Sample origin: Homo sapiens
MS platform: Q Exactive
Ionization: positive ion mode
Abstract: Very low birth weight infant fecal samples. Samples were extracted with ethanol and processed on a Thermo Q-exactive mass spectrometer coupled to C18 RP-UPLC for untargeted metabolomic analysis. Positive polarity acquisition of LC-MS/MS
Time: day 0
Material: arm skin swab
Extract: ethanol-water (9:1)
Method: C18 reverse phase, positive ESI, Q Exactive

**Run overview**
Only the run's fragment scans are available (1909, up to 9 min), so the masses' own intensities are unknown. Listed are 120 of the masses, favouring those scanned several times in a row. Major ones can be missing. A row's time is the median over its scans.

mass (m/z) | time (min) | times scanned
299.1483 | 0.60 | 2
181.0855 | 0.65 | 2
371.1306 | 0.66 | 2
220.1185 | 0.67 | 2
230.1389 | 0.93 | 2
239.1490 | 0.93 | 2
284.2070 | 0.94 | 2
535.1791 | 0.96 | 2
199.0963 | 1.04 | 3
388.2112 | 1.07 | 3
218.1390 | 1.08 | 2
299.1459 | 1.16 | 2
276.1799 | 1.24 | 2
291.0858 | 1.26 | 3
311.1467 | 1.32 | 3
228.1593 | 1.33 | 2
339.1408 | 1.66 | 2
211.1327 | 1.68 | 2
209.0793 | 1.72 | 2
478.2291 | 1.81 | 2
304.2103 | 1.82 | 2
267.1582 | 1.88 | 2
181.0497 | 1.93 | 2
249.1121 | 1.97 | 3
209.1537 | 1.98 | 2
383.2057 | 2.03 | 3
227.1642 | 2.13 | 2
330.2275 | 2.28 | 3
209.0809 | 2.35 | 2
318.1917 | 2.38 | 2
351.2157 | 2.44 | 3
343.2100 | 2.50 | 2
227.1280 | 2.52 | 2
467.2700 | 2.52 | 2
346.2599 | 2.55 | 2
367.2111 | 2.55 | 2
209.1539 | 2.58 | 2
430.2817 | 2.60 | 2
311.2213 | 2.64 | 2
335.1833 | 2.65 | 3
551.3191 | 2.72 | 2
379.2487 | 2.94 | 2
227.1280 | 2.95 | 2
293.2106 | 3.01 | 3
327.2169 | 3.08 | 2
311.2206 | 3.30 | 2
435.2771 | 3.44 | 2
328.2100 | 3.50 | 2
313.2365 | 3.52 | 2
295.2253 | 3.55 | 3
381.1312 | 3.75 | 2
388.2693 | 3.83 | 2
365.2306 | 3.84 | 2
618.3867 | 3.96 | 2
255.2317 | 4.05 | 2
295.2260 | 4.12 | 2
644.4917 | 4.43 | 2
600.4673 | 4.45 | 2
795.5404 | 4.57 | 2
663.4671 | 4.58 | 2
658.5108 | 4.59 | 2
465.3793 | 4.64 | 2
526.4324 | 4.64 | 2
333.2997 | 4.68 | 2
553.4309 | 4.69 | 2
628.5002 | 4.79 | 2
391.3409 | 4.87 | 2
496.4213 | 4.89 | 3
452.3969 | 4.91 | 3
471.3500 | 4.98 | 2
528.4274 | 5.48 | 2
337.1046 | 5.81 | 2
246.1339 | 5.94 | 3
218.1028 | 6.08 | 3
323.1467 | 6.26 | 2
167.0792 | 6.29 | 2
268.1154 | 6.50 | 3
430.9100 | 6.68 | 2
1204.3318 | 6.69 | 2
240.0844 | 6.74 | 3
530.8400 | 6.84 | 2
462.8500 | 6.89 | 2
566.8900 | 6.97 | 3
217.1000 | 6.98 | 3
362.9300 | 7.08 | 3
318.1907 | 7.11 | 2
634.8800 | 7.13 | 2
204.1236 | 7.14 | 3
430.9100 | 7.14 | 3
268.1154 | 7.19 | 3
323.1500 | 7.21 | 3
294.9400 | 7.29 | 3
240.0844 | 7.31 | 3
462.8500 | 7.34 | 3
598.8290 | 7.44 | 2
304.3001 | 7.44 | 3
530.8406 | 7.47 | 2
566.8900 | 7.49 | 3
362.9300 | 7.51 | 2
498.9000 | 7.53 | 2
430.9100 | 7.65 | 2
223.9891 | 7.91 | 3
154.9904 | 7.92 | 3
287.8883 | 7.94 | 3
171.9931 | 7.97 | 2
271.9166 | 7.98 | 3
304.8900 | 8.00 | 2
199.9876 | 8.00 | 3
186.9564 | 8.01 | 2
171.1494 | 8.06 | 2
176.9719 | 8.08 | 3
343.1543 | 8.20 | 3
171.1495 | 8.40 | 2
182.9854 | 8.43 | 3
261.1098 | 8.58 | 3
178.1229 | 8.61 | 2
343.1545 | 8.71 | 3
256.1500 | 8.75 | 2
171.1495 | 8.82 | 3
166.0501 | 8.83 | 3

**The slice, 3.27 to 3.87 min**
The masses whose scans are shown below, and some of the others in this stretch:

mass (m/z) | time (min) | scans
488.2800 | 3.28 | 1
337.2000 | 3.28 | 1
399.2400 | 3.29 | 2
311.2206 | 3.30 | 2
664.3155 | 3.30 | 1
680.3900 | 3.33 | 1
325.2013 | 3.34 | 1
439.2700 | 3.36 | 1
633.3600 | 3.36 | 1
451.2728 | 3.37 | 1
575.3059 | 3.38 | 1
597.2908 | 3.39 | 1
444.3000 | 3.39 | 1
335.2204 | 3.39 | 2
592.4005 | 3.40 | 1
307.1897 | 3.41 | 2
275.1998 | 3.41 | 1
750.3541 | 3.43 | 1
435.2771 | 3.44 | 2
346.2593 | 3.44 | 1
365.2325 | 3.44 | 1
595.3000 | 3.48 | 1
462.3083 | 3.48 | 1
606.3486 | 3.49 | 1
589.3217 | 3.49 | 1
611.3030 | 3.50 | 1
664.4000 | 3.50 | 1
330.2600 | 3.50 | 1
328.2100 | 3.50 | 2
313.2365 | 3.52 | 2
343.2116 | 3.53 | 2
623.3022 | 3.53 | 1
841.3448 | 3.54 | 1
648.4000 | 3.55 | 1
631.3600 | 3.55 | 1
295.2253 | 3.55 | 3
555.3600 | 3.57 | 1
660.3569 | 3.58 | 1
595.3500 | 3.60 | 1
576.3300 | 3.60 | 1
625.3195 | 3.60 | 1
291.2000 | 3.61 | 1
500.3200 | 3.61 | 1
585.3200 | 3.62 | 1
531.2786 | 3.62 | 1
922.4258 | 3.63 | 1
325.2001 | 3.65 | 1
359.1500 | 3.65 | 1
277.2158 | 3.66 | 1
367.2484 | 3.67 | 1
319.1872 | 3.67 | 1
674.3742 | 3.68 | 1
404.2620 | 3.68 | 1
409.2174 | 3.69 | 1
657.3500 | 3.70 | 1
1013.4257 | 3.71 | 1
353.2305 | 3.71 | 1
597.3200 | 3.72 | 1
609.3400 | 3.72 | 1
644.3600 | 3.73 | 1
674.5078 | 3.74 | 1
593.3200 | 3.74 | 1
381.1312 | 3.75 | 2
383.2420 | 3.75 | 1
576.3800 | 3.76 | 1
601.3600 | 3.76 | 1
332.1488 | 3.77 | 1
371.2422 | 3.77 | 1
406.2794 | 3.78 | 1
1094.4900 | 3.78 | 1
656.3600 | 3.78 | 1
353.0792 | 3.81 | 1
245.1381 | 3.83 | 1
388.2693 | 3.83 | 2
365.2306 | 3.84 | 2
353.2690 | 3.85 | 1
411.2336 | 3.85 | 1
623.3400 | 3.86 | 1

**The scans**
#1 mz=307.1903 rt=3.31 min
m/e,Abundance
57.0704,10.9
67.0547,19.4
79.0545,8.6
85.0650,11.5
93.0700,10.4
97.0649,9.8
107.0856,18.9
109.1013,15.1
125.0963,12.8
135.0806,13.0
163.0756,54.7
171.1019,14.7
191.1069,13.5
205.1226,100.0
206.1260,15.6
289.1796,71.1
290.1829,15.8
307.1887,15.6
The ion is C18H27O4+. Confidence 1.00.
Peak formulas, by exact mass:
57.0704 C4H9+
67.0547 C5H7+
79.0545 C6H7+
85.0650 C5H9O+
93.0700 C7H9+
97.0649 C6H9O+
107.0856 C8H11+
109.1013 C8H13+ (loss of C10H14O4)
135.0806 C9H11O+ (loss of C9H16O3)
163.0756 C10H11O2+ (loss of C8H16O2)
171.1019 C9H15O3+ (loss of C9H12O)
191.1069 C12H15O2+ (loss of C6H12O2)
205.1226 C13H17O2+ (loss of C5H10O2)
289.1796 C18H25O3+ (loss of H2O)
307.1887 precursor

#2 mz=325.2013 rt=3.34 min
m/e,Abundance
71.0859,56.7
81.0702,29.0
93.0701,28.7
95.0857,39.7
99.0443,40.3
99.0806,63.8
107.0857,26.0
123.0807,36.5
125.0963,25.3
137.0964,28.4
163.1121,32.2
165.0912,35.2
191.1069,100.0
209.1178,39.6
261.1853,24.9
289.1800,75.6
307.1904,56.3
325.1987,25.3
A weak lead: FA 18:4;O3, C18H28O5, [M+H]+. Confidence 0.58.
Peak formulas, by exact mass:
71.0859 C5H11+
81.0702 C6H9+
93.0701 C7H9+
95.0857 C7H11+
99.0443 C5H7O2+
99.0806 C6H11O+
107.0857 C8H11+
137.0964 C9H13O+ (loss of C9H16O4)
163.1121 C11H15O+ (loss of C7H14O4)
165.0912 C10H13O2+ (loss of C8H16O3)
191.1069 C12H15O2+ (loss of C6H14O3)
209.1178 C12H17O3+ (loss of C6H12O2)
261.1853 C17H25O2+ (loss of CH2O2 + H2O)
289.1800 C18H25O3+ (loss of 2 H2O)
307.1904 C18H27O4+ (loss of H2O)
325.1987 precursor

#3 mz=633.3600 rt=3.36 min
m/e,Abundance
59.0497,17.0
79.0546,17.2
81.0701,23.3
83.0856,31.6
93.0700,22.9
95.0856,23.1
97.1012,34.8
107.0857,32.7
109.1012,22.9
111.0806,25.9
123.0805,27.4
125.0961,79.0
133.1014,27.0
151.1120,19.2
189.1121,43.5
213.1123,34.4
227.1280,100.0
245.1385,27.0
The ion is C30H53N2O12+. This ion alone may not settle the call. Confidence 0.91.
Peak formulas, by exact mass:
59.0497 C3H7O+
79.0546 C6H7+
81.0701 C6H9+
83.0856 C6H11+
93.0700 C7H9+
95.0856 C7H11+
97.1012 C7H13+
107.0857 C8H11+
109.1012 C8H13+
111.0806 C7H11O+
133.1014 C10H13+
151.1120 C10H15O+
189.1121 C9H17O4+
213.1123 C11H17O4+
227.1280 C12H19O4+
245.1385 C12H21O5+

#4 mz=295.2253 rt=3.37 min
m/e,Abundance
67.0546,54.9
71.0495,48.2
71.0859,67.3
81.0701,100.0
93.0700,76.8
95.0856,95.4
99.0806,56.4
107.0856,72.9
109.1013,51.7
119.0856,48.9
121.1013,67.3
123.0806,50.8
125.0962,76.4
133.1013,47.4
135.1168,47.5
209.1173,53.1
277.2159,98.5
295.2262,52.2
The ion is C18H31O3+. Confidence 1.00.
Peak formulas, by exact mass:
67.0546 C5H7+
71.0495 C4H7O+
71.0859 C5H11+
81.0701 C6H9+
93.0700 C7H9+
95.0856 C7H11+
99.0806 C6H11O+ (loss of C12H20O2)
107.0856 C8H11+ (loss of C10H20O3)
109.1013 C8H13+ (loss of C10H18O3)
119.0856 C9H11+ (loss of C9H20O3)
133.1013 C10H13+ (loss of C8H18O3)
135.1168 C10H15+ (loss of C8H16O3)
209.1173 C12H17O3+ (loss of C6H14)
277.2159 C18H29O2+ (loss of H2O)
295.2262 precursor

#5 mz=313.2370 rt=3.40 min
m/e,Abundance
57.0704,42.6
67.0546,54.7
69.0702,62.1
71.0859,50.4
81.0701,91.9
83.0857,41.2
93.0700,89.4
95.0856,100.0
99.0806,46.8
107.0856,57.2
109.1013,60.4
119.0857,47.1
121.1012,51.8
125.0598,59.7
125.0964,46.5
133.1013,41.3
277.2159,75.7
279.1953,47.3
Level 3: related to FA 18:3;O, with +H2O (+18.0106 Da). Ion formula C18H33O4+. The formula is firmer than the structure.
Peak formulas, by exact mass:
57.0704 C4H9+
67.0546 C5H7+
69.0702 C5H9+
71.0859 C5H11+
81.0701 C6H9+
83.0857 C6H11+
93.0700 C7H9+
95.0856 C7H11+
99.0806 C6H11O+
107.0856 C8H11+
109.1013 C8H13+
119.0857 C9H11+
125.0598 C7H9O2+ (loss of C11H24O2)
133.1013 C10H13+
277.2159 C18H29O2+ (loss of 2 H2O)

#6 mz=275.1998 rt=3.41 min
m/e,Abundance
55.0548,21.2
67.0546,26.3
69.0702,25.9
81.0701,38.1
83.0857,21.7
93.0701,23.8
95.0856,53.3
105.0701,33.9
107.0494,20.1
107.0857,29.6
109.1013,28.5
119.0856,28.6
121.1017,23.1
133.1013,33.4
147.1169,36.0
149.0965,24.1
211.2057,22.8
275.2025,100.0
The ion is C18H27O2+. Confidence 1.00. Likely class: Fatty Acyls. May be an in-source fragment.
Peak formulas, by exact mass:
55.0548 C4H7+
67.0546 C5H7+
69.0702 C5H9+
81.0701 C6H9+ (loss of C12H18O2)
83.0857 C6H11+ (loss of C12H16O2)
93.0701 C7H9+ (loss of C11H18O2)
95.0856 C7H11+ (loss of C11H16O2)
105.0701 C8H9+ (loss of C10H18O2)
107.0494 C7H7O+ (loss of C11H20O)
107.0857 C8H11+ (loss of C10H16O2)
109.1013 C8H13+ (loss of C10H14O2)
119.0856 C9H11+ (loss of C9H16O2)
133.1013 C10H13+ (loss of C8H14O2)
147.1169 C11H15+ (loss of C7H12O2)
149.0965 C10H13O+ (loss of C8H14O)
275.2025 precursor

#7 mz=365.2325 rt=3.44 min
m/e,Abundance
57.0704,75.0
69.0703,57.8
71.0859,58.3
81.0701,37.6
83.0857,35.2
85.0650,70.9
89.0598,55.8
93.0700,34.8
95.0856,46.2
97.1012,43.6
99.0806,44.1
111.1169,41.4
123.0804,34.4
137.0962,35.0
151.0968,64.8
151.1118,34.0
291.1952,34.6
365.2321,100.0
The ion is C21H33O5+. Confidence 0.98.
Peak formulas, by exact mass:
57.0704 C4H9+
69.0703 C5H9+
71.0859 C5H11+
81.0701 C6H9+
83.0857 C6H11+
85.0650 C5H9O+
93.0700 C7H9+
95.0856 C7H11+
97.1012 C7H13+
99.0806 C6H11O+
111.1169 C8H15+
137.0962 C9H13O+
151.0968 C6H15O4+
151.1118 C10H15O+
291.1952 C18H27O3+ (loss of C3H6O2)
365.2321 precursor

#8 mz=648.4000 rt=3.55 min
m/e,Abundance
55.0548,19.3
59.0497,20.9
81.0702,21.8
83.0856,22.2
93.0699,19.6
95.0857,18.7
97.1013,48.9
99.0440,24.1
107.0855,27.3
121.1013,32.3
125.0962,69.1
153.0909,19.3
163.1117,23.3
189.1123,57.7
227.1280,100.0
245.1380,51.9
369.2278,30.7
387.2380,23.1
Likely formula C32H54O12 ([M+NH4]+, ion C32H58NO12+). Confidence 0.93.
Peak formulas, by exact mass:
55.0548 C4H7+
59.0497 C3H7O+
81.0702 C6H9+
83.0856 C6H11+
93.0699 C7H9+
95.0857 C7H11+
97.1013 C7H13+
99.0440 C5H7O2+
107.0855 C8H11+
153.0909 C9H13O2+
163.1117 C11H15O+
189.1123 C9H17O4+
227.1280 C12H19O4+
245.1380 C12H21O5+
369.2278 C20H33O6+
387.2380 C20H35O7+

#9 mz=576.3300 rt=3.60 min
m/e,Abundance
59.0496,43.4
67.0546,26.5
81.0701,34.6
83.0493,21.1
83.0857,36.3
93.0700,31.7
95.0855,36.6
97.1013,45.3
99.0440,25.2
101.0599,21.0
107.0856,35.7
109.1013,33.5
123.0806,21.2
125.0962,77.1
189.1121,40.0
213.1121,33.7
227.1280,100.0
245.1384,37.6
By mass alone: 109.1013 C8H13+, 107.0856 C8H11+, 97.1013 C7H13+, 95.0855 C7H11+, 93.0700 C7H9+, 83.0857 C6H11+, 81.0701 C6H9+, 67.0546 C5H7+, 59.0496 C3H7O+. Formula candidates: C28H51NO9P+ 0.26; C35H46NO6+ 0.10. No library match.

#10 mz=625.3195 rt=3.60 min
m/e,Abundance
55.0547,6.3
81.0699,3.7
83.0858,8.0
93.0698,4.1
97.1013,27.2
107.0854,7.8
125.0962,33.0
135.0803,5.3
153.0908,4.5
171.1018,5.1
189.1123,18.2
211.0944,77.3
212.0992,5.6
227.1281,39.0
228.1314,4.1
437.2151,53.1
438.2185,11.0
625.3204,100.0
Ion formula probably C30H50NaO12+.
Peak formulas, by exact mass:
55.0547 C4H7+
81.0699 C6H9+
83.0858 C6H11+
93.0698 C7H9+
97.1013 C7H13+
107.0854 C8H11+
135.0803 C9H11O+
153.0908 C9H13O2+
171.1018 C9H15O3+
189.1123 C9H17O4+
211.0944 C9H16NaO4+
227.1281 C12H19O4+
625.3204 precursor

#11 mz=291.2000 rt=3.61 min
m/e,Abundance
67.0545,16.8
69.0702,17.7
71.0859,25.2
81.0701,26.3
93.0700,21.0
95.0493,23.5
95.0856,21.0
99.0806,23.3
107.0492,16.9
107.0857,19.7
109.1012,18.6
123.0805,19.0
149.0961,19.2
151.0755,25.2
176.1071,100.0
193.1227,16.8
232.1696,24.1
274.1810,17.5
By mass alone: 81.0701 C6H9+, 71.0859 C5H11+, 69.0702 C5H9+, 67.0545 C5H7+. Formula: undetermined. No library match.

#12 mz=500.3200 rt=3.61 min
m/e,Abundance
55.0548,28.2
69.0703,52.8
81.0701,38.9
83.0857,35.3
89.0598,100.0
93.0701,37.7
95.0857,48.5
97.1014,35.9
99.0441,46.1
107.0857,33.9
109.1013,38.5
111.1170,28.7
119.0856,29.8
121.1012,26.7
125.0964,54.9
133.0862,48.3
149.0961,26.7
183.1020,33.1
Likely formula C26H42O8 ([M+NH4]+, ion C26H46NO8+). This scan alone may not settle the call. Confidence 0.88.
Peak formulas, by exact mass:
55.0548 C4H7+
69.0703 C5H9+
81.0701 C6H9+
83.0857 C6H11+
89.0598 C4H9O2+
93.0701 C7H9+
95.0857 C7H11+
97.1014 C7H13+
99.0441 C5H7O2+
107.0857 C8H11+
109.1013 C8H13+
111.1170 C8H15+
119.0856 C9H11+
133.0862 C6H13O3+
149.0961 C10H13O+
183.1020 C10H15O3+

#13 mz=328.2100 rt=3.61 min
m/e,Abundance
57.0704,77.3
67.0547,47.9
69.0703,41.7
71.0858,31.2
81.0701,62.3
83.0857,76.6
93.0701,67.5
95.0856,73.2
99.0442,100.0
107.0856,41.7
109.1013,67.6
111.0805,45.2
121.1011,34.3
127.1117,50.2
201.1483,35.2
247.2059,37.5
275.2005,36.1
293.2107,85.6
Ion formula probably C17H30NO5+. This scan alone may not settle the call. Confidence 0.78.
Peak formulas, by exact mass:
57.0704 C4H9+
67.0547 C5H7+
69.0703 C5H9+
71.0858 C5H11+
81.0701 C6H9+
83.0857 C6H11+
93.0701 C7H9+
95.0856 C7H11+
99.0442 C5H7O2+
107.0856 C8H11+
109.1013 C8H13+
111.0805 C7H11O+
127.1117 C8H15O+
201.1483 C11H21O3+ (loss of C6H9NO2)

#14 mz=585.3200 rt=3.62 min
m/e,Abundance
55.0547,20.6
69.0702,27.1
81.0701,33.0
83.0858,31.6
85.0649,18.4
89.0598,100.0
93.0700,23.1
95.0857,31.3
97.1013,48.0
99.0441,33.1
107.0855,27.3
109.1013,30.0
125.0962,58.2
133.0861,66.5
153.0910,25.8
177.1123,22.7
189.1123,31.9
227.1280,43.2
Ion formula probably C26H45N6O9+. The call may need more than this one scan. Confidence 0.53.
Peak formulas, by exact mass:
55.0547 C4H7+
69.0702 C5H9+
81.0701 C6H9+
83.0858 C6H11+
85.0649 C5H9O+
89.0598 C4H9O2+
93.0700 C7H9+
95.0857 C7H11+
97.1013 C7H13+
99.0441 C5H7O2+
107.0855 C8H11+
109.1013 C8H13+
133.0861 C6H13O3+
153.0910 C9H13O2+
177.1123 C8H17O4+
189.1123 C9H17O4+

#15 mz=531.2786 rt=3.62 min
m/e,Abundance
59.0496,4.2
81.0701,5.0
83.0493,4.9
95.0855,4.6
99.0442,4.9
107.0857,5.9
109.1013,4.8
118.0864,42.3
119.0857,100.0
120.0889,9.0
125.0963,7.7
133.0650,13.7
By mass alone: 119.0857 C9H11+, 118.0864 C5H12NO2+, 107.0857 C8H11+, 81.0701 C6H9+. Formula: undetermined. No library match.

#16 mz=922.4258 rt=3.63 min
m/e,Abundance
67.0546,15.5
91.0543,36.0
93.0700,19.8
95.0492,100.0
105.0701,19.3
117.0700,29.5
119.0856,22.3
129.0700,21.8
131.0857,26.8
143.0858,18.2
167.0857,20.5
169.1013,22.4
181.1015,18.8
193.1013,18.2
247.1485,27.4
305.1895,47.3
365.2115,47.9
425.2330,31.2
By mass alone: 169.1013 C13H13+, 143.0858 C11H11+, 131.0857 C10H11+, 129.0700 C10H9+, 119.0856 C9H11+, 117.0700 C9H9+, 105.0701 C8H9+, 93.0700 C7H9+, 91.0543 C7H7+, 67.0546 C5H7+. Formula: undetermined. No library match.

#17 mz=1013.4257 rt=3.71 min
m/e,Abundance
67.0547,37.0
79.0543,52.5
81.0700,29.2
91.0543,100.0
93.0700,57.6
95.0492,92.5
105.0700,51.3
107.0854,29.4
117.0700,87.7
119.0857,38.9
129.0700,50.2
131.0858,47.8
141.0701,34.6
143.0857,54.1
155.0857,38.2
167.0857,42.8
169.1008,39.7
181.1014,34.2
By mass alone: 169.1008 C13H13+, 155.0857 C12H11+, 143.0857 C11H11+, 141.0701 C11H9+, 131.0858 C10H11+, 129.0700 C10H9+, 119.0857 C9H11+, 117.0700 C9H9+, 107.0854 C8H11+, 105.0700 C8H9+, 93.0700 C7H9+, 91.0543 C7H7+, 81.0700 C6H9+, 79.0543 C6H7+, 67.0547 C5H7+. Formula: undetermined. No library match.

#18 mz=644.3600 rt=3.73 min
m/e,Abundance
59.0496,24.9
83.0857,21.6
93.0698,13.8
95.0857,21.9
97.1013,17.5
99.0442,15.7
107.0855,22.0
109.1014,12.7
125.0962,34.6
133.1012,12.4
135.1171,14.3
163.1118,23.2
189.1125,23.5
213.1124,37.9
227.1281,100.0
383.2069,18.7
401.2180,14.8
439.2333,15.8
By mass alone: 135.1171 C10H15+, 133.1012 C10H13+, 109.1014 C8H13+, 107.0855 C8H11+, 97.1013 C7H13+, 95.0857 C7H11+, 93.0698 C7H9+, 83.0857 C6H11+, 59.0496 C3H7O+. Formula: undetermined. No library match.

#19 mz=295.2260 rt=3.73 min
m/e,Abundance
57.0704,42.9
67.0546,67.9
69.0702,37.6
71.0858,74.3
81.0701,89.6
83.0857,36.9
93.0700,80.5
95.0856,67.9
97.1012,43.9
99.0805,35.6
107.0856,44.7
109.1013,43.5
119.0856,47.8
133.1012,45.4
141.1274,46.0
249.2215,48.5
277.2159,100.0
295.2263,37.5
The ion is C18H31O3+. Confidence 1.00. Likely class: Fatty Acyls.
Peak formulas, by exact mass:
57.0704 C4H9+
67.0546 C5H7+
69.0702 C5H9+
71.0858 C5H11+
81.0701 C6H9+
83.0857 C6H11+
93.0700 C7H9+
95.0856 C7H11+
97.1012 C7H13+ (loss of C11H18O3)
99.0805 C6H11O+ (loss of C12H20O2)
107.0856 C8H11+ (loss of C10H20O3)
109.1013 C8H13+ (loss of C10H18O3)
119.0856 C9H11+ (loss of C9H20O3)
133.1012 C10H13+ (loss of C8H18O3)
141.1274 C9H17O+ (loss of C9H14O2)
249.2215 C17H29O+ (loss of CH2O2)
277.2159 C18H29O2+ (loss of H2O)
295.2263 precursor

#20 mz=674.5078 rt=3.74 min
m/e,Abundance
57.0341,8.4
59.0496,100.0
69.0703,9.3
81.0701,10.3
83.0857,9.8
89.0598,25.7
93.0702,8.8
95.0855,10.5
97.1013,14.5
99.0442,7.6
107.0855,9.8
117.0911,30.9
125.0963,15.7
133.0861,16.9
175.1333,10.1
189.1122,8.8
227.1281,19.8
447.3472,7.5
Likely PPG (11), CC(O)COC(C)COC(C)COC(C)COC(C)COC(C)COC(C)COC(C)COC(C)COC(C)COC(C)CO (C33H68O12, [M+NH4]+). Confidence 0.85. Likely class: Organooxygen compounds.
Peak formulas, by exact mass:
57.0341 C3H5O+
59.0496 C3H7O+
69.0703 C5H9+
81.0701 C6H9+
83.0857 C6H11+
89.0598 C4H9O2+ from *COC(C)CO
93.0702 C7H9+
95.0855 C7H11+
97.1013 C7H13+
99.0442 C5H7O2+
107.0855 C8H11+
117.0911 C6H13O2+
133.0861 C6H13O3+
175.1333 C9H19O3+
189.1122 C9H17O4+
227.1281 C12H19O4+
Structure candidates for C33H68O12 [M+NH4]+, most likely first:
85% PPG (11), CC(O)COC(C)COC(C)COC(C)COC(C)COC(C)COC(C)COC(C)COC(C)COC(C)COC(C)CO
15% other

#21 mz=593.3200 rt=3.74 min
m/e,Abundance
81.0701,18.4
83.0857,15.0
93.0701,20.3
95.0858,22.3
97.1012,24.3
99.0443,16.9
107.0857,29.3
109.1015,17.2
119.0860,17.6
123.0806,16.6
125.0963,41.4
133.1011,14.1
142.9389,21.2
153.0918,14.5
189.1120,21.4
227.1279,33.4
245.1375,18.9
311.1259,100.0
By mass alone: 133.1011 C10H13+, 119.0860 C9H11+, 109.1015 C8H13+, 107.0857 C8H11+, 97.1012 C7H13+, 95.0858 C7H11+, 93.0701 C7H9+, 83.0857 C6H11+, 81.0701 C6H9+. Formula candidates: C28H49O13+ 0.08. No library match.

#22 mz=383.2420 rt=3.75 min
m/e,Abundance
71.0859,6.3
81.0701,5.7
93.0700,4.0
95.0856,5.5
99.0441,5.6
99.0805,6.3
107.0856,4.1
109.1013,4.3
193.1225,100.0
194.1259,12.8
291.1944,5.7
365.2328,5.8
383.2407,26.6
Likely formula C21H34O6 ([M+H]+, ion C21H35O6+). Confidence 0.77.
Peak formulas, by exact mass:
71.0859 C5H11+
81.0701 C6H9+
93.0700 C7H9+
95.0856 C7H11+
99.0441 C5H7O2+
99.0805 C6H11O+
107.0856 C8H11+
109.1013 C8H13+
193.1225 C12H17O2+ (loss of C9H18O4)
291.1944 C18H27O3+ (loss of C3H8O3)
365.2328 C21H33O5+ (loss of H2O)
383.2407 precursor

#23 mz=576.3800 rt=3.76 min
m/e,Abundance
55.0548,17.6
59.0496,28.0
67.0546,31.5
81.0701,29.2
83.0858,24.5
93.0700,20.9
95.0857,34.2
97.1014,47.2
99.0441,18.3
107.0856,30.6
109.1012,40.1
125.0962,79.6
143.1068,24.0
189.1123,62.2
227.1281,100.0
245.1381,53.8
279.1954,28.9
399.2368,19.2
By mass alone: 109.1012 C8H13+, 107.0856 C8H11+, 97.1014 C7H13+, 95.0857 C7H11+, 93.0700 C7H9+, 83.0858 C6H11+, 81.0701 C6H9+, 67.0546 C5H7+, 59.0496 C3H7O+, 55.0548 C4H7+. Formula: undetermined. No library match.

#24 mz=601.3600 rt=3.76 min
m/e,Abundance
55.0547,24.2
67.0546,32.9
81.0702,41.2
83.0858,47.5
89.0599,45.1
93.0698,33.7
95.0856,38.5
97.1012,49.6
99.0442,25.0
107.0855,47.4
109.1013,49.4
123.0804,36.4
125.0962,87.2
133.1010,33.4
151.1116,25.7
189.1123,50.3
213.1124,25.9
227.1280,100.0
Ion formula probably C31H53O11+. This ion alone may not settle the call. Confidence 0.57.
Peak formulas, by exact mass:
55.0547 C4H7+
67.0546 C5H7+
81.0702 C6H9+
83.0858 C6H11+
89.0599 C4H9O2+
93.0698 C7H9+
95.0856 C7H11+
97.1012 C7H13+
99.0442 C5H7O2+
107.0855 C8H11+
109.1013 C8H13+
133.1010 C10H13+
151.1116 C10H15O+
189.1123 C9H17O4+
213.1124 C11H17O4+
227.1280 C12H19O4+

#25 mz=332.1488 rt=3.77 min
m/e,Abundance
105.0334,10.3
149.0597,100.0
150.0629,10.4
Tentatively Diethylene glycol dibenzoate, O=C(OCCOCCOC(=O)c1ccccc1)c1ccccc1 (C18H18O5, [M+NH4]+). Confidence 0.70. Likely class: Benzene and substituted derivatives.
Peak formulas, by exact mass:
105.0334 C7H5O+
149.0597 C9H9O2+ (loss of C9H13NO3)
Structure candidates for C18H18O5 [M+NH4]+, most likely first:
70% Diethylene glycol dibenzoate, O=C(OCCOCCOC(=O)c1ccccc1)c1ccccc1
30% other

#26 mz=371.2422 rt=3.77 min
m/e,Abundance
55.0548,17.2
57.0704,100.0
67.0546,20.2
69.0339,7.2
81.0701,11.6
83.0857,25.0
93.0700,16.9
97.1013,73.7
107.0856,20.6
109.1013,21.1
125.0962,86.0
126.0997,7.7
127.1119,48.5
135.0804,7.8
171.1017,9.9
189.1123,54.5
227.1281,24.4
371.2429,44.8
Ion formula probably C20H35O6+. Confidence 0.88.
Peak formulas, by exact mass:
55.0548 C4H7+
57.0704 C4H9+
67.0546 C5H7+
69.0339 C4H5O+
81.0701 C6H9+
83.0857 C6H11+
93.0700 C7H9+
97.1013 C7H13+
107.0856 C8H11+
109.1013 C8H13+
127.1119 C8H15O+
135.0804 C9H11O+
171.1017 C9H15O3+
189.1123 C9H17O4+ (loss of C11H18O2)
227.1281 C12H19O4+ (loss of C8H16O2)
371.2429 precursor

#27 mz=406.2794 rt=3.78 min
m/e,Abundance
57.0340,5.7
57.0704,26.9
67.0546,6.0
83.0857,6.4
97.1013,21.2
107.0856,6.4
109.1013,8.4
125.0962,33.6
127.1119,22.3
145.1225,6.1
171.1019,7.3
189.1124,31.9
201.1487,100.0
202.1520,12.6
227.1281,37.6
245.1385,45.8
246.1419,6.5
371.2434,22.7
Ion formula probably C20H40NO7+.
Peak formulas, by exact mass:
57.0340 C3H5O+
57.0704 C4H9+
67.0546 C5H7+
83.0857 C6H11+
97.1013 C7H13+
107.0856 C8H11+
109.1013 C8H13+
127.1119 C8H15O+
145.1225 C8H17O2+
171.1019 C9H15O3+
189.1124 C9H17O4+
201.1487 C11H21O3+
245.1385 C12H21O5+ (loss of C8H19NO2)
371.2434 C20H35O6+ (loss of H2O + NH3)

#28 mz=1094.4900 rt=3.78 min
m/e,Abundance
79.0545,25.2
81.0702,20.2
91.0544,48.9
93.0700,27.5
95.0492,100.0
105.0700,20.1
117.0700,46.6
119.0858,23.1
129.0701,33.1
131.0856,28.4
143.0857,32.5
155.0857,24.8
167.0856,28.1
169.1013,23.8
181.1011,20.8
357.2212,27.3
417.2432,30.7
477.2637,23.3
By mass alone: 169.1013 C13H13+, 155.0857 C12H11+, 143.0857 C11H11+, 131.0856 C10H11+, 129.0701 C10H9+, 119.0858 C9H11+, 117.0700 C9H9+, 105.0700 C8H9+, 93.0700 C7H9+, 91.0544 C7H7+, 81.0702 C6H9+, 79.0545 C6H7+. Formula: undetermined. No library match.

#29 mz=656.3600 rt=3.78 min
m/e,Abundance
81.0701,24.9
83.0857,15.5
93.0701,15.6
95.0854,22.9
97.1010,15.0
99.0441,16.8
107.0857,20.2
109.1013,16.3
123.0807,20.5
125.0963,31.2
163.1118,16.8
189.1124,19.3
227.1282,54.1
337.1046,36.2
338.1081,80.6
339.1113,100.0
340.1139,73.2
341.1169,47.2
Ion formula probably C31H55NNaO12+. This ion alone may not settle the call. Confidence 0.77.
Peak formulas, by exact mass:
81.0701 C6H9+
83.0857 C6H11+
93.0701 C7H9+
95.0854 C7H11+
97.1010 C7H13+
99.0441 C5H7O2+
107.0857 C8H11+
109.1013 C8H13+
163.1118 C11H15O+
189.1124 C9H17O4+
227.1282 C12H19O4+
339.1113 C19H17NO5+•

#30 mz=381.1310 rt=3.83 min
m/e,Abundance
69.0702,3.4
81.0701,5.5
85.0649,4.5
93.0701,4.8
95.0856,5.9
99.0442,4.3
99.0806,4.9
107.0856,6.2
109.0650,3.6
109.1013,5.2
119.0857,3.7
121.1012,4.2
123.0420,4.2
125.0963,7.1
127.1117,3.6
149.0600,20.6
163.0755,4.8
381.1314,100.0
Likely formula C20H22O6 ([M+Na]+, ion C20H22NaO6+). Confidence 0.80.
Peak formulas, by exact mass:
69.0702 C5H9+
81.0701 C6H9+
85.0649 C5H9O+
93.0701 C7H9+
95.0856 C7H11+
99.0442 C5H7O2+
99.0806 C6H11O+
107.0856 C8H11+
109.0650 C7H9O+
109.1013 C8H13+
119.0857 C9H11+
123.0420 C5H8NaO2+
127.1117 C8H15O+
149.0600 C9H9O2+
163.0755 C10H11O2+
381.1314 precursor

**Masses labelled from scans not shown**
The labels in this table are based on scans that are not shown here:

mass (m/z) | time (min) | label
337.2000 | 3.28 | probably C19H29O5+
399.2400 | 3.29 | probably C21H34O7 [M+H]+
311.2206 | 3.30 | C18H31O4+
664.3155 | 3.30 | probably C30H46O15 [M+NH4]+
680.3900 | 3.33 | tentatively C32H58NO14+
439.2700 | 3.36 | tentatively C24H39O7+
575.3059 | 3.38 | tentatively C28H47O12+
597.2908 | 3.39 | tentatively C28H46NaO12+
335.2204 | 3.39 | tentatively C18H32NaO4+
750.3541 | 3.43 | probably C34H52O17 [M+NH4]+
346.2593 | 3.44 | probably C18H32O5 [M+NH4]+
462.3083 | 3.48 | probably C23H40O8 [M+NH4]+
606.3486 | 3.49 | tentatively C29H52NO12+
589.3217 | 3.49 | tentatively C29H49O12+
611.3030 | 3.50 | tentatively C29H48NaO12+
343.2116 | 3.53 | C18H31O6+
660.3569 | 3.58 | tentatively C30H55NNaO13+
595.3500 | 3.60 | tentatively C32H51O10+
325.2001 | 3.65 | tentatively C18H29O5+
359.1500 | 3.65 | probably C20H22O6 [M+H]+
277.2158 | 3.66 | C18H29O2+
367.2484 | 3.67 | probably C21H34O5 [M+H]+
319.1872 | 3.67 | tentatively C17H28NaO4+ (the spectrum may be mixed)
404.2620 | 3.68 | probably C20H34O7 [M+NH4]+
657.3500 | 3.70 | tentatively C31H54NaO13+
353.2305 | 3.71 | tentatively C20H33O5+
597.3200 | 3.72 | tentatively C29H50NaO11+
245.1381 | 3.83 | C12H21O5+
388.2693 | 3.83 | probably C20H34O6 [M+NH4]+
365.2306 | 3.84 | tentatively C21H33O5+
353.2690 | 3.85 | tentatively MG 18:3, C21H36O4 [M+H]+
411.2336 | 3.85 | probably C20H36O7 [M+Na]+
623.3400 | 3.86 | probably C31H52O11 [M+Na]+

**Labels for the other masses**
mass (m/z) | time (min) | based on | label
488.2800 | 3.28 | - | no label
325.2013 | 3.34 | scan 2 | tentatively FA 18:4;O3, C18H28O5 [M+H]+
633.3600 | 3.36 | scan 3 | probably C30H53N2O12+
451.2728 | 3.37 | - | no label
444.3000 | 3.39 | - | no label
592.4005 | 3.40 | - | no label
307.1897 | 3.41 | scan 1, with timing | probably [M+H-H2O]+ of the molecule that gives 325.2013 (tentatively FA 18:4;O3)
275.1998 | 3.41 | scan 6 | C18H27O2+
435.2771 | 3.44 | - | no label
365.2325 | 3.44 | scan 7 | C21H33O5+
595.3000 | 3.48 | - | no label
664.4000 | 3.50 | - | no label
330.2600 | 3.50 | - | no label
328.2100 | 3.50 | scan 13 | tentatively C17H30NO5+
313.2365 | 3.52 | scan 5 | C18H33O4+
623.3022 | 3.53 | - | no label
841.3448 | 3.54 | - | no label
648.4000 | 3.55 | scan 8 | probably C32H54O12 [M+NH4]+
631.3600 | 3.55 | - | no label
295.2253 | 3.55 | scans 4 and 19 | C18H31O3+
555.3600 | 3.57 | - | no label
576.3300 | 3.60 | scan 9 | no label
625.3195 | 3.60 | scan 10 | tentatively C30H50NaO12+
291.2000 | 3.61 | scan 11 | no label
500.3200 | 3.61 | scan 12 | probably C26H42O8 [M+NH4]+
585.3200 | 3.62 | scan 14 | tentatively C26H45N6O9+
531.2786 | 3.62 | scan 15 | no label
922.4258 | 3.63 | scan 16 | no label
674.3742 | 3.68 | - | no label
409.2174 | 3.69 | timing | probably [M+Na]+ of the molecule that gives 404.2620 (C20H34O7)
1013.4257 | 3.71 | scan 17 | no label
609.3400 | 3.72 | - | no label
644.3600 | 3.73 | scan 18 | no label
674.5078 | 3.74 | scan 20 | likely PPG (11), C33H68O12 [M+NH4]+, usually a lab contaminant
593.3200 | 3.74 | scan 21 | no label
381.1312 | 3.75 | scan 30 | probably C20H22O6 [M+Na]+
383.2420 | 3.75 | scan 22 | probably C21H34O6 [M+H]+
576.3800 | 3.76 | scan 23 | no label
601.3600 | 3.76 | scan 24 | tentatively C31H53O11+
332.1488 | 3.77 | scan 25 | tentatively Diethylene glycol dibenzoate, C18H18O5 [M+NH4]+, usually a lab contaminant
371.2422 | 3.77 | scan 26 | tentatively C20H35O6+
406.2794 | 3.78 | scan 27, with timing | probably [M+NH4]+ of the molecule that gives 411.2336 (C20H36O7)
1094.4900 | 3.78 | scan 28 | no label
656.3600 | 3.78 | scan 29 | tentatively C31H55NNaO12+
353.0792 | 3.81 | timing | probably [M+K]+ of the molecule that gives 332.1488 (tentatively Diethylene glycol dibenzoate), usually a lab contaminant

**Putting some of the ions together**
- At 3.34 min, 2 masses probably come from one molecule, tentatively FA 18:4;O3 (C18H28O5): 325.2013 [M+H]+ and 307.1897 [M+H-H2O]+.
- At 3.68 min, 2 masses probably come from one molecule, C20H34O7: 404.2620 [M+NH4]+ and 409.2174 [M+Na]+.
- At 3.77 min, 2 masses probably come from one molecule, tentatively Diethylene glycol dibenzoate (C18H18O5), usually a lab contaminant: 332.1488 [M+NH4]+ and 353.0792 [M+K]+.
- At 3.85 min, 2 masses probably come from one molecule, C20H36O7: 411.2336 [M+Na]+ and 406.2794 [M+NH4]+.